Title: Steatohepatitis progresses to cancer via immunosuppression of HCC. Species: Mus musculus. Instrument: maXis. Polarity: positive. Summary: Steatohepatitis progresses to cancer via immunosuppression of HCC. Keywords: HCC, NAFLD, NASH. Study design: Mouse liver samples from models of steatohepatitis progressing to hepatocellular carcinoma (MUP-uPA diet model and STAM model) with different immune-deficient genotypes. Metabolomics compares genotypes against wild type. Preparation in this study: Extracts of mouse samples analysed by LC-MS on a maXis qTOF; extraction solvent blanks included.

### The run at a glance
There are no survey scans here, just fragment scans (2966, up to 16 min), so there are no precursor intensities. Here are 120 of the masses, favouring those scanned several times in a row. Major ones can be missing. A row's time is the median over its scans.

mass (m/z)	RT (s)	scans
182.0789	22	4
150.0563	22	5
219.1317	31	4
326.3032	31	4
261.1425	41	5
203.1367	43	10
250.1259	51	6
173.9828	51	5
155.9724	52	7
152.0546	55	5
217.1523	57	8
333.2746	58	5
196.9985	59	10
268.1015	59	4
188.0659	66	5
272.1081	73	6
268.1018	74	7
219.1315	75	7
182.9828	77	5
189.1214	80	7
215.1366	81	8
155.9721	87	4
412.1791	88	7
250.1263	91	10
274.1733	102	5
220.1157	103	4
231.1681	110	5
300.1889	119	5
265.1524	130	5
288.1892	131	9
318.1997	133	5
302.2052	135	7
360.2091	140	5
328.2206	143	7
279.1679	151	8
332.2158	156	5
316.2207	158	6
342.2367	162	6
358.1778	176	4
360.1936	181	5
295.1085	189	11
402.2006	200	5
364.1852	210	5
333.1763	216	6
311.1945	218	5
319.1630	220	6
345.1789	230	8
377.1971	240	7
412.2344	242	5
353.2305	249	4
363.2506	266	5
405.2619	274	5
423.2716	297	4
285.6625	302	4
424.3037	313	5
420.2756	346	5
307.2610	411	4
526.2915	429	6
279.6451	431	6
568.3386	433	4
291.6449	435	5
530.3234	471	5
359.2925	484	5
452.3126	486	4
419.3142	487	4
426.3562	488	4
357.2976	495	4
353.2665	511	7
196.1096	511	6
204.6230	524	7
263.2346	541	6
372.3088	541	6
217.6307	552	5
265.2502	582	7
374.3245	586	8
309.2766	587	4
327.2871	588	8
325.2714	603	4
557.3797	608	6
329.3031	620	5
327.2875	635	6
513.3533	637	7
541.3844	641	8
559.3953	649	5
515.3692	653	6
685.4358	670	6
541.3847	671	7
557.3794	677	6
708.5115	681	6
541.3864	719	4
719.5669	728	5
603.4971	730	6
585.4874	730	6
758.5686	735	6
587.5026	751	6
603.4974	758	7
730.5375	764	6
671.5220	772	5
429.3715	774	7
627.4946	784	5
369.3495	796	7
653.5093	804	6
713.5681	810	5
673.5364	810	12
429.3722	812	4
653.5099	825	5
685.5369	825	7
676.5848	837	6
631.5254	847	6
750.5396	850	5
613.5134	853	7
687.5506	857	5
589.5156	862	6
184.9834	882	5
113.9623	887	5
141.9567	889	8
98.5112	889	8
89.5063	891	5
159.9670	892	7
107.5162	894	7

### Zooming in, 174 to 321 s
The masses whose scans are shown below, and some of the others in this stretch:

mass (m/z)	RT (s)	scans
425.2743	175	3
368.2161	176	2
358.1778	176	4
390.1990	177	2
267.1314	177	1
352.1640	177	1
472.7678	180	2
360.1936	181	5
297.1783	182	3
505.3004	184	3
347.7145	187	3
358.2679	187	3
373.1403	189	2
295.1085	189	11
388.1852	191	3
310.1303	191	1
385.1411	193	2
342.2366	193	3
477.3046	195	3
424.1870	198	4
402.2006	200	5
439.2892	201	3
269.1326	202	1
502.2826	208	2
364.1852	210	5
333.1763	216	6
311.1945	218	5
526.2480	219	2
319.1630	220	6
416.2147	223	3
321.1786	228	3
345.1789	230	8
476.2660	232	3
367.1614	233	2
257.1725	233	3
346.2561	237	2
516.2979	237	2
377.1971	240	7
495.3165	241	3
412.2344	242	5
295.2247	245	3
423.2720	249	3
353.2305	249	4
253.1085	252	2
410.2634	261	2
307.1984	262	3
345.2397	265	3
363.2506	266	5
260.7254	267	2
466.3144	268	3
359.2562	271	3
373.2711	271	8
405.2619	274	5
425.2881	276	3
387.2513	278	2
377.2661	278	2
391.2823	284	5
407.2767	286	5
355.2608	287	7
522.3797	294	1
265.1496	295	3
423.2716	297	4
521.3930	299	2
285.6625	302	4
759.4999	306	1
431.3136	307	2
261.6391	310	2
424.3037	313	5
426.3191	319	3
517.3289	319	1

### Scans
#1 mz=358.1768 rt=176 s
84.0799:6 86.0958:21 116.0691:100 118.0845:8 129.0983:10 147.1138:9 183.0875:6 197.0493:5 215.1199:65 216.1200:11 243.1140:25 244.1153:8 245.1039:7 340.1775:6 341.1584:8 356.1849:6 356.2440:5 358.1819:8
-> Ion C16H28N3O4S+, likely [M+H]+ of C16H27N3O4S; structure open. (p = 0.81). Class: Carboxylic acids and derivatives. This scan alone may not settle the call.
Peaks: 84.0799 C5H10N+ | 86.0958 C5H12N+ | 116.0691 C5H10NO2+ | 118.0845 C5H12NO2+ | 215.1199 C10H19N2OS+ | 216.1200 C10H18NO4+ | 243.1140 C11H19N2O2S+

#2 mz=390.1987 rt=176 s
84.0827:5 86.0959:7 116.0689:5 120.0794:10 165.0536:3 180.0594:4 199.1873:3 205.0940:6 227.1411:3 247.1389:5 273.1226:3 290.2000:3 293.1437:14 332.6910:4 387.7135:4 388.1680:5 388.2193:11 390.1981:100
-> Ion C18H29N3NaO5+, likely [M+Na]+ of C18H29N3O5; structure open. Another ion of the same compound would help confirm this. (p = 0.70).
Peaks: 86.0959 C5H12N+ | 116.0689 C5H10NO2+ | 120.0794 C8H10N+ | 165.0536 C9H9O3+ | 180.0594 C4H10N3O5+ | 227.1411 C16H19O+ | 247.1389 C12H20N2NaO2+ | 273.1226 C15H17N2O3+ | 293.1437 C13H22N2NaO4+ (C5H7NO lost) | 390.1981 C18H29N3NaO5+ precursor

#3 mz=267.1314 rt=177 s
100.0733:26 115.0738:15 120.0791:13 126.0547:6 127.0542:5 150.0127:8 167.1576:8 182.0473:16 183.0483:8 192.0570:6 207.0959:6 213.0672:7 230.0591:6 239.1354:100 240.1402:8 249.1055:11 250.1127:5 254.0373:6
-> Tentative composition C13H19N2O4+. The call may need more than this one scan. (p = 0.59).
Structure candidates for C13H18N2O4 [M+H]+, most likely first: H-Thr-Phe-OH, CC(O)C(N)C(=O)NC(Cc1ccccc1)C(=O)O, p=12% | not listed, p=88%
Peaks: 100.0733 C5H10NO+ | 115.0738 C6H11O2+ | 120.0791 C8H10N+ | 126.0547 C6H8NO2+ | 127.0542 C10H7+ | 239.1354 C12H19N2O3+ (CO lost)

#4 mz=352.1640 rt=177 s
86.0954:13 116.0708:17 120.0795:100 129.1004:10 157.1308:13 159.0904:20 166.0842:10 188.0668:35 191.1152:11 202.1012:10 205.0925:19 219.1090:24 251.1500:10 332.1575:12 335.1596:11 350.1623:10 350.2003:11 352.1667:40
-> Likely H-phe-trp-oh, NC(Cc1ccccc1)C(=O)NC(Cc1c[nH]c2ccccc12)C(=O)O or a close isomer (C20H21N3O3, [M+H]+). (p = 0.74). Class: Carboxylic acids and derivatives.
Structure candidates for C20H21N3O3 [M+H]+, most likely first: H-phe-trp-oh, NC(Cc1ccccc1)C(=O)NC(Cc1c[nH]c2ccccc12)C(=O)O, p=45% | not listed, p=55%
Peaks: 86.0954 C5H12N+ | 116.0708 C5H10NO2+ | 120.0795 C8H10N+ | 129.1004 C6H13N2O+ | 159.0904 C10H11N2+ | 166.0842 C9H12NO2+ | 191.1152 C11H15N2O+ | 219.1090 C12H15N2O2+ | 251.1500 C17H19N2+

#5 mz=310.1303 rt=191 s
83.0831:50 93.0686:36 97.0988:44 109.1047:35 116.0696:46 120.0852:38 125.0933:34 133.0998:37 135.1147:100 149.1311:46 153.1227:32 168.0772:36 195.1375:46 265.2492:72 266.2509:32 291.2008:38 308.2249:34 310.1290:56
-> Fragments with one fitting formula: 149.1311 C11H17+, 133.0998 C10H13+, 116.0696 C5H10NO2+, 97.0988 C7H13+.

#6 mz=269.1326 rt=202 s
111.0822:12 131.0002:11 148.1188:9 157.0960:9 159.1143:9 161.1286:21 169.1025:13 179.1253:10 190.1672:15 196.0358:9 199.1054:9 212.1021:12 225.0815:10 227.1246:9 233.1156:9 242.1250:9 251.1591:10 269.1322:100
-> Ion formula C12H22NaO5+; adduct and structure open. Another ion of the same compound would help confirm this.

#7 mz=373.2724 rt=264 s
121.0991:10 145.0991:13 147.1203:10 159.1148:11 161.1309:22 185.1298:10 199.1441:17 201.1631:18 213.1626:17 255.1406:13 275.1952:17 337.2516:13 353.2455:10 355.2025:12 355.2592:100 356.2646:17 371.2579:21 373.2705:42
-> Ion formula C24H37O3+; adduct and structure open. (p = 0.97).
Peaks: 121.0991 C9H13+ | 145.0991 C11H13+ | 159.1148 C12H15+ | 161.1309 C12H17+ | 185.1298 C14H17+ | 201.1631 C15H21+ | 213.1626 C16H21+ | 337.2516 C24H33O+ (2 H2O lost) | 355.2592 C24H35O2+ (H2O lost) | 373.2705 C24H37O3+ precursor

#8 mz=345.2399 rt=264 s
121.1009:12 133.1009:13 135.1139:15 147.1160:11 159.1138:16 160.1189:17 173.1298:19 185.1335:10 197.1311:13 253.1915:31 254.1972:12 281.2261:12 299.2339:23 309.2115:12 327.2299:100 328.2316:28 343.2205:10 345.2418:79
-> Ion formula C22H33O3+; adduct and structure open. (p = 1.00).
Peaks: 121.1009 C9H13+ | 133.1009 C10H13+ | 147.1160 C11H15+ | 173.1298 C13H17+ | 197.1311 C15H17+ | 253.1915 C19H25+ (C3H8O3 lost) | 299.2339 C21H31O+ (CH2O2 lost) | 327.2299 C22H31O2+ (H2O lost) | 345.2418 C22H33O3+ precursor

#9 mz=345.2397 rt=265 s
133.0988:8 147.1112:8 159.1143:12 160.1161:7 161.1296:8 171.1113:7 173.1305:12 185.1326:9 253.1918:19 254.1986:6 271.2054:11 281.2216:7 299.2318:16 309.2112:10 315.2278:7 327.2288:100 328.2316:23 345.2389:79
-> Ion formula C22H33O3+; adduct and structure open. (p = 1.00).
Peaks: 133.0988 C10H13+ | 159.1143 C12H15+ | 161.1296 C12H17+ | 173.1305 C13H17+ | 253.1918 C19H25+ (C3H8O3 lost) | 281.2216 C21H29+ (CH2O2 + H2O lost) | 299.2318 C21H31O+ (CH2O2 lost) | 315.2278 C21H31O2+ (CH2O lost) | 327.2288 C22H31O2+ (H2O lost) | 345.2389 C22H33O3+ precursor

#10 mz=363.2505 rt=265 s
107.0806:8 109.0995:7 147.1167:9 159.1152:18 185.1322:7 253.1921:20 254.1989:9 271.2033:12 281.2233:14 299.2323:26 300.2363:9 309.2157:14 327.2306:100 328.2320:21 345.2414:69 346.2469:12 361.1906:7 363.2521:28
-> Ion C22H35O4+, likely [M+H]+ of C22H34O4; structure open. (p = 0.90).
Peaks: 109.0995 C8H13+ | 147.1167 C11H15+ | 159.1152 C12H15+ | 185.1322 C14H17+ | 253.1921 C19H25+ | 271.2033 C19H27O+ (C3H8O3 lost) | 281.2233 C21H29+ | 299.2323 C21H31O+ (CH2O2 + H2O lost) | 309.2157 C22H29O+ (3 H2O lost) | 327.2306 C22H31O2+ (2 H2O lost) | 345.2414 C22H33O3+ (H2O lost) | 363.2521 C22H35O4+ precursor

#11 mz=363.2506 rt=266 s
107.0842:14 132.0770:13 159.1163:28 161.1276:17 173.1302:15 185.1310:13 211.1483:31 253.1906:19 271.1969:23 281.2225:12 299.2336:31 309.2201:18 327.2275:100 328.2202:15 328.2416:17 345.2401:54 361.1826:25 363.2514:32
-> Ion formula C22H35O4+; adduct and structure open. (p = 1.00).
Peaks: 107.0842 C8H11+ | 159.1163 C12H15+ | 173.1302 C13H17+ | 185.1310 C14H17+ | 253.1906 C19H25+ | 281.2225 C21H29+ | 299.2336 C21H31O+ (CH2O2 + H2O lost) | 309.2201 C22H29O+ (3 H2O lost) | 327.2275 C22H31O2+ (2 H2O lost) | 345.2401 C22H33O3+ (H2O lost) | 363.2514 C22H35O4+ precursor

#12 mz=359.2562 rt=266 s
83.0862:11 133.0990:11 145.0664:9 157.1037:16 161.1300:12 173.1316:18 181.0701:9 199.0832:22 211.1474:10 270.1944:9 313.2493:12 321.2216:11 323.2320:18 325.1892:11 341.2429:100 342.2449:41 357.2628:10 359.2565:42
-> Ion formula C23H35O3+; adduct and structure open. (p = 0.96).
Peaks: 133.0990 C10H13+ | 161.1300 C12H17+ | 173.1316 C13H17+ | 211.1474 C16H19+ | 313.2493 C22H33O+ (CH2O2 lost) | 323.2320 C23H31O+ (2 H2O lost) | 341.2429 C23H33O2+ (H2O lost) | 359.2565 C23H35O3+ precursor

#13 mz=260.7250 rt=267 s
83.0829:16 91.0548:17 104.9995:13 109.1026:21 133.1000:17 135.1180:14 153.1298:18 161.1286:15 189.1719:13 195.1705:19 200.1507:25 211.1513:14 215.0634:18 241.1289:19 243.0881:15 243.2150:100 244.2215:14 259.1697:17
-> Not annotated.

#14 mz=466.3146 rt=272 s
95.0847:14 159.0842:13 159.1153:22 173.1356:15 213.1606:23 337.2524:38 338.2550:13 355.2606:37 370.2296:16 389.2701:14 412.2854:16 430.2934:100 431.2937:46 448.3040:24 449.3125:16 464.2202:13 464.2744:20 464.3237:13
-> Ion formula C26H44NO6+; adduct and structure open. (p = 0.99). Class: Steroids and steroid derivatives.
Peaks: 95.0847 C7H11+ | 159.1153 C12H15+ | 213.1606 C16H21+ | 337.2524 C17H37O6+ | 355.2606 C24H35O2+ | 430.2934 C26H40NO4+ (2 H2O lost) | 448.3040 C26H42NO5+ (H2O lost)

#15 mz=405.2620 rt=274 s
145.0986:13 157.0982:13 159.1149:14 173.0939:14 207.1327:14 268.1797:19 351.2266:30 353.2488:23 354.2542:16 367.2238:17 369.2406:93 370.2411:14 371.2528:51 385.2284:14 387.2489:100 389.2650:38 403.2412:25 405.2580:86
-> Ion formula C24H37O5+; adduct and structure open. May be an in-source fragment. (p = 1.00).
Peaks: 145.0986 C11H13+ | 159.1149 C12H15+ | 173.0939 C12H13O+ | 351.2266 C24H31O2+ (3 H2O lost) | 369.2406 C24H33O3+ (2 H2O lost) | 387.2489 C24H35O4+ (H2O lost) | 405.2580 C24H37O5+ precursor

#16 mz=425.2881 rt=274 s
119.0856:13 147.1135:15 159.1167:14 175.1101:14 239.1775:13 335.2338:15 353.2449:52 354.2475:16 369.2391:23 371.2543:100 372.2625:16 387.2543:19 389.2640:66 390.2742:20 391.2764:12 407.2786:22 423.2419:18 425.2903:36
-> Ion C24H41O6+, likely [M+H]+ of C24H40O6; structure open. (p = 0.94).
Peaks: 119.0856 C9H11+ | 175.1101 C12H15O+ | 335.2338 C24H31O+ | 353.2449 C24H33O2+ | 371.2543 C24H35O3+ (3 H2O lost) | 389.2640 C24H37O4+ (2 H2O lost) | 407.2786 C24H39O5+ (H2O lost) | 425.2903 C24H41O6+ precursor

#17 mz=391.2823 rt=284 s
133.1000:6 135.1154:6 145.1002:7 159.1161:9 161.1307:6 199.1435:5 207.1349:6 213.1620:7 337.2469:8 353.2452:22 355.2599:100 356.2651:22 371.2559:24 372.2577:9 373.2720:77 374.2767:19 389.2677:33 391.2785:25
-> Ion formula C24H39O4+; adduct and structure open. (p = 1.00). Class: Steroids and steroid derivatives.
Peaks: 133.1000 C10H13+ | 135.1154 C10H15+ | 145.1002 C11H13+ | 159.1161 C12H15+ | 161.1307 C12H17+ | 207.1349 C13H19O2+ | 213.1620 C16H21+ | 337.2469 C24H33O+ (3 H2O lost) | 355.2599 C24H35O2+ (2 H2O lost) | 373.2720 C24H37O3+ (H2O lost) | 391.2785 C24H39O4+ precursor

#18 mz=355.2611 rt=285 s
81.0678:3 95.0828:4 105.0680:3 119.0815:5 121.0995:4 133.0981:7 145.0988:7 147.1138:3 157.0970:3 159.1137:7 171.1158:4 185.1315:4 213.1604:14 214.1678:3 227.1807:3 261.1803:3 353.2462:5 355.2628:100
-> Ion formula C24H35O2+; adduct and structure open. (p = 1.00). Class: Steroids and steroid derivatives. May be an in-source fragment.
Peaks: 81.0678 C6H9+ | 105.0680 C8H9+ | 121.0995 C9H13+ | 145.0988 C11H13+ | 171.1158 C13H15+ | 185.1315 C14H17+ | 213.1604 C16H21+ | 261.1803 C17H25O2+ (C7H10 lost) | 355.2628 C24H35O2+ precursor

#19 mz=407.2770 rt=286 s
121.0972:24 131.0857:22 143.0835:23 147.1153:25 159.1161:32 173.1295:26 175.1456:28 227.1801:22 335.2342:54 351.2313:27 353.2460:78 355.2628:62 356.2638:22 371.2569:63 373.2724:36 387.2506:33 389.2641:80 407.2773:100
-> Ion formula C24H39O5+; adduct and structure open. (p = 1.00). Class: Steroids and steroid derivatives.
Peaks: 143.0835 C11H11+ | 147.1153 C11H15+ | 159.1161 C12H15+ | 173.1295 C13H17+ | 175.1456 C13H19+ | 335.2342 C24H31O+ | 353.2460 C24H33O2+ (3 H2O lost) | 371.2569 C24H35O3+ (2 H2O lost) | 389.2641 C24H37O4+ (H2O lost) | 407.2773 C24H39O5+ precursor

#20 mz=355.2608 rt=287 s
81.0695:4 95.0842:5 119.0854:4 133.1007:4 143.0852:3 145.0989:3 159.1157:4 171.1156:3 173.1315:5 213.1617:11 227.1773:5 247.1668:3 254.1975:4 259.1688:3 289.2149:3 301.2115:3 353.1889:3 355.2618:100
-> Ion formula C24H35O2+; adduct and structure open. (p = 1.00).
Peaks: 81.0695 C6H9+ | 95.0842 C7H11+ | 119.0854 C9H11+ | 133.1007 C10H13+ | 143.0852 C11H11+ | 145.0989 C11H13+ | 159.1157 C12H15+ | 171.1156 C13H15+ | 173.1315 C13H17+ | 213.1617 C16H21+ | 227.1773 C17H23+ | 247.1668 C16H23O2+ | 259.1688 C17H23O2+ (C7H12 lost) | 289.2149 C19H29O2+ (C5H6 lost) | 301.2115 C20H29O2+ (C4H6 lost) | 355.2618 C24H35O2+ precursor

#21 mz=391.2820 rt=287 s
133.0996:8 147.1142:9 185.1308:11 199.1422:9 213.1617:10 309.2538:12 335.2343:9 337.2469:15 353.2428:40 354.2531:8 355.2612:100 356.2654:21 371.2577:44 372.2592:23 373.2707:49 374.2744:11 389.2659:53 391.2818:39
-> Ion formula C24H39O4+; adduct and structure open. (p = 1.00). Class: Steroids and steroid derivatives.
Peaks: 133.0996 C10H13+ | 147.1142 C11H15+ | 185.1308 C14H17+ | 213.1617 C16H21+ | 309.2538 C23H33+ | 337.2469 C24H33O+ (3 H2O lost) | 355.2612 C24H35O2+ (2 H2O lost) | 373.2707 C24H37O3+ (H2O lost) | 391.2818 C24H39O4+ precursor

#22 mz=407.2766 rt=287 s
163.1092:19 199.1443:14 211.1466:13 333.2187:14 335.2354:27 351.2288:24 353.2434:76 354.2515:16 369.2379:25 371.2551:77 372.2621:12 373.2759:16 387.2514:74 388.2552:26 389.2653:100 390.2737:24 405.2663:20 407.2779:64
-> Ion formula C24H39O5+; adduct and structure open. (p = 1.00). Class: Steroids and steroid derivatives.
Peaks: 163.1092 C11H15O+ | 211.1466 C16H19+ | 335.2354 C24H31O+ | 353.2434 C24H33O2+ (3 H2O lost) | 371.2551 C24H35O3+ (2 H2O lost) | 389.2653 C24H37O4+ (H2O lost) | 407.2779 C24H39O5+ precursor

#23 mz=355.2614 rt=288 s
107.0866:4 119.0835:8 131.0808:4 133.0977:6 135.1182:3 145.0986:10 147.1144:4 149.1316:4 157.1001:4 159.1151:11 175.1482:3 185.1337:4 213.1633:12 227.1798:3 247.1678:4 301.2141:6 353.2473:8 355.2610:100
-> Ion formula C24H35O2+; adduct and structure open. May be an in-source fragment. (p = 0.94).
Peaks: 119.0835 C9H11+ | 145.0986 C11H13+ | 147.1144 C11H15+ | 149.1316 C11H17+ | 157.1001 C12H13+ | 159.1151 C12H15+ | 213.1633 C16H21+ | 247.1678 C16H23O2+ | 301.2141 C20H29O2+ (C4H6 lost) | 355.2610 C24H35O2+ precursor

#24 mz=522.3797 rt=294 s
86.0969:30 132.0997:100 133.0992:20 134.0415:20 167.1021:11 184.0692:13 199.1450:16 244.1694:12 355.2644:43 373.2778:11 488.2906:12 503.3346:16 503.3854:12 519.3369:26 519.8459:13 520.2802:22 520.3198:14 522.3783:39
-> Tentative composition C30H52NO6+.

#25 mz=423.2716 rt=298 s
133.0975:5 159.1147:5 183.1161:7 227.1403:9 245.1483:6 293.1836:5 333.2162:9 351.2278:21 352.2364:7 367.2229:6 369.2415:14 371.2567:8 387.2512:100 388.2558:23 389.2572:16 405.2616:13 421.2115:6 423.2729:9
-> Ion C24H39O6+, likely [M+H]+ of C24H38O6; structure open. (p = 0.84).
Structure candidates for C24H38O6 [M+H]+, most likely first: CC(CCC(=O)O)C1CCC2C3C(=O)C(O)C4CC(O)CCC4(C)C3CC(O)C12C, p=8% | CC(CCC(=O)O)C1CCC2C3C(O)CC4CC(O)CCC4(C)C3C(=O)C(O)C12C, p=4% | not listed, p=88%
Peaks: 159.1147 C12H15+ | 183.1161 C14H15+ | 227.1403 C16H19O+ | 333.2162 C24H29O+ | 351.2278 C24H31O2+ | 369.2415 C24H33O3+ (3 H2O lost) | 387.2512 C24H35O4+ (2 H2O lost) | 405.2616 C24H37O5+ (H2O lost) | 423.2729 C24H39O6+ precursor

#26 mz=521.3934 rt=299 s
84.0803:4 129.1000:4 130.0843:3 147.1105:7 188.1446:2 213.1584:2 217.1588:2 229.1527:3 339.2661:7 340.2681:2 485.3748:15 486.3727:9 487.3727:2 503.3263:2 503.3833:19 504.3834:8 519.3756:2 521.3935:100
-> Lys-DCA, CC(CCC(=O)NC(CCCCN)C(=O)O)C1CCC2C3CCC4CC(O)CCC4(C)C3CC(O)C12C or a close isomer (C30H52N2O5, [M+H]+). (p = 0.92). Class: Steroids and steroid derivatives.
Structure candidates for C30H52N2O5 [M+H]+, most likely first: Lys-DCA, CC(CCC(=O)NC(CCCCN)C(=O)O)C1CCC2C3CCC4CC(O)CCC4(C)C3CC(O)C12C, p=14% | CC(CCC(=O)NCCCCC(N)C(=O)O)C1CCC2C3CCC4CC(O)CCC4(C)C3CC(O)C12C, p=3% | not listed, p=83%
Peaks: 84.0803 C5H10N+ | 129.1000 C6H13N2O+ | 130.0843 C6H12NO2+ | 147.1105 C6H15N2O2+ | 213.1584 C11H21N2O2+ | 229.1527 C11H21N2O3+ | 503.3833 C30H51N2O4+ (H2O lost) | 521.3935 C30H53N2O5+ precursor

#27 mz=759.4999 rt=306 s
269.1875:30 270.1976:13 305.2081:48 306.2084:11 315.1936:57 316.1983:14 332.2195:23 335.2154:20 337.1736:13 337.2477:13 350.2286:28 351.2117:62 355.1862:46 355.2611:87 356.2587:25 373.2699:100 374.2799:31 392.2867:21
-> No annotation.

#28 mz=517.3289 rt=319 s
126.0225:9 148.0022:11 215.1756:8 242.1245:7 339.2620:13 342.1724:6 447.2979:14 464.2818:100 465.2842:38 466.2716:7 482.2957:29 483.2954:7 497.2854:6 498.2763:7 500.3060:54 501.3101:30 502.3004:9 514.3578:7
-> Likely Taurodeoxycholic acid, CC(CCC(=O)NCCS(=O)(=O)O)C1CCC2C3CCC4CC(O)CCC4(C)C3CC(O)C12C or a close isomer (C26H45NO6S, [M+NH4]+). (p = 0.82). Class: Steroids and steroid derivatives.
Structure candidates for C26H45NO6S [M+NH4]+, most likely first: Taurodeoxycholic acid, CC(CCC(=O)NCCS(=O)(=O)O)C1CCC2C3CCC4CC(O)CCC4(C)C3CC(O)C12C, p=28% | CC(CCC(=O)NCCS(=O)(=O)O)C1CCC2C3C(O)CC4CCCCC4(C)C3CC(O)C12C, p=7% | CC(CCC(=O)NCCS(=O)(=O)O)C1CCC2C1C(C)CC1C2C(O)CC2CC(O)CCC21C, p=5% | not listed, p=60%
Peaks: 215.1756 C16H23+ | 342.1724 C17H28NO4S+ | 464.2818 C26H42NO4S+ (2 H2O + NH3 lost)

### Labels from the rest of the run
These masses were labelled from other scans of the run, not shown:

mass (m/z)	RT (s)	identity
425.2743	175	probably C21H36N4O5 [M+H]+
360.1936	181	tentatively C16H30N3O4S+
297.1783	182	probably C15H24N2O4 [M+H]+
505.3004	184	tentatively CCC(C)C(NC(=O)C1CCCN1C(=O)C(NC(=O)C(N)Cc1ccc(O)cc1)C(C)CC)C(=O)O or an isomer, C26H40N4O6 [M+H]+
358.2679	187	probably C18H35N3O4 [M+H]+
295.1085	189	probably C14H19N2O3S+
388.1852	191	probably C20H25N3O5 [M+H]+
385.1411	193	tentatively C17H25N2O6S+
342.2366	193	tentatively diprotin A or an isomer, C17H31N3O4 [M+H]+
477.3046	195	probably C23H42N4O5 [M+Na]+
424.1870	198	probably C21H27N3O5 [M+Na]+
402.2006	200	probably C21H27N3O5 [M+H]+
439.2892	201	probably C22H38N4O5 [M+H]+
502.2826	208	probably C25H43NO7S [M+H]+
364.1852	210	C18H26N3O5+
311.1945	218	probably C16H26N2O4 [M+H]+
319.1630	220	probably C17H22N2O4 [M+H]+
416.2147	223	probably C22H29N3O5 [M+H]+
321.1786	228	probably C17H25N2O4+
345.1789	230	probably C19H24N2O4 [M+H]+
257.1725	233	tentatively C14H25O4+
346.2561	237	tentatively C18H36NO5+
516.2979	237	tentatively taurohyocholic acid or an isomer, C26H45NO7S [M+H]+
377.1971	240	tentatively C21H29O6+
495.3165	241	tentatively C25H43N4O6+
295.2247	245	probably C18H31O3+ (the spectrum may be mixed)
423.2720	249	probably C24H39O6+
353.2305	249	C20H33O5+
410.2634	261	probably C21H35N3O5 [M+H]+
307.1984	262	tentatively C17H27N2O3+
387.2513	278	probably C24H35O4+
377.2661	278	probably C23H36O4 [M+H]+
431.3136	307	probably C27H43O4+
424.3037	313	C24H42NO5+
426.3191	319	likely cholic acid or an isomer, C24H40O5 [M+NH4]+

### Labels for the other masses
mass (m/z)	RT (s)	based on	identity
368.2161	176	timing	probably [M+H]+ of the molecule that gives 390.1990 (C18H29N3O5)
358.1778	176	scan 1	probably C16H27N3O4S [M+H]+
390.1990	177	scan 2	probably C18H29N3O5 [M+Na]+
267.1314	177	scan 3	tentatively C13H19N2O4+
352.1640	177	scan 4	likely H-phe-trp-oh or an isomer, C20H21N3O3 [M+H]+
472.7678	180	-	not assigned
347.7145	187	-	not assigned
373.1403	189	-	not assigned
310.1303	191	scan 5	not assigned
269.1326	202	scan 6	probably C12H22NaO5+
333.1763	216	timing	probably [M+Na]+ of the molecule that gives 311.1945 (C16H26N2O4)
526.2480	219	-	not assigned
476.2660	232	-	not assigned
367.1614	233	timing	probably [M+Na]+ of the molecule that gives 345.1789 (C19H24N2O4)
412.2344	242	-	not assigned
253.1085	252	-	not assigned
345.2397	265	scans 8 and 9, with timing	probably [M+H-H2O]+ of the molecule that gives 363.2506 (C22H34O4)
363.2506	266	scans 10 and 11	probably C22H34O4 [M+H]+
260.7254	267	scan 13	not assigned
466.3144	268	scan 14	C26H44NO6+
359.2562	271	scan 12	C23H35O3+
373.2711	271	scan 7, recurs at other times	C24H37O3+ (perhaps background, or a peak's tail)
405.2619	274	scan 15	C24H37O5+
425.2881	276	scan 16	probably C24H40O6 [M+H]+
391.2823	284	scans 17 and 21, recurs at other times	C24H39O4+ (perhaps background, or a peak's tail)
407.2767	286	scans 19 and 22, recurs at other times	C24H39O5+ (perhaps background, or a peak's tail)
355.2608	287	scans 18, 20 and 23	C24H35O2+
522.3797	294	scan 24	tentatively C30H52NO6+
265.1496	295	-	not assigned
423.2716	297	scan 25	probably C24H38O6 [M+H]+
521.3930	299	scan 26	Lys-DCA or an isomer, C30H52N2O5 [M+H]+
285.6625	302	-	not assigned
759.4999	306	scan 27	not assigned
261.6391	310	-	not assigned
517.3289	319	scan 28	likely Taurodeoxycholic acid or an isomer, C26H45NO6S [M+NH4]+

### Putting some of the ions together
- At 177 s, 2 masses probably come from one molecule, C18H29N3O5: 390.1990 [M+Na]+ and 368.2161 [M+H]+.
- At 218 s, 2 masses probably come from one molecule, C16H26N2O4: 311.1945 [M+H]+ and 333.1763 [M+Na]+.
- At 230 s, 2 masses probably come from one molecule, C19H24N2O4: 345.1789 [M+H]+ and 367.1614 [M+Na]+.
- At 266 s, 2 masses probably come from one molecule, C22H34O4: 363.2506 [M+H]+ and 345.2397 [M+H-H2O]+.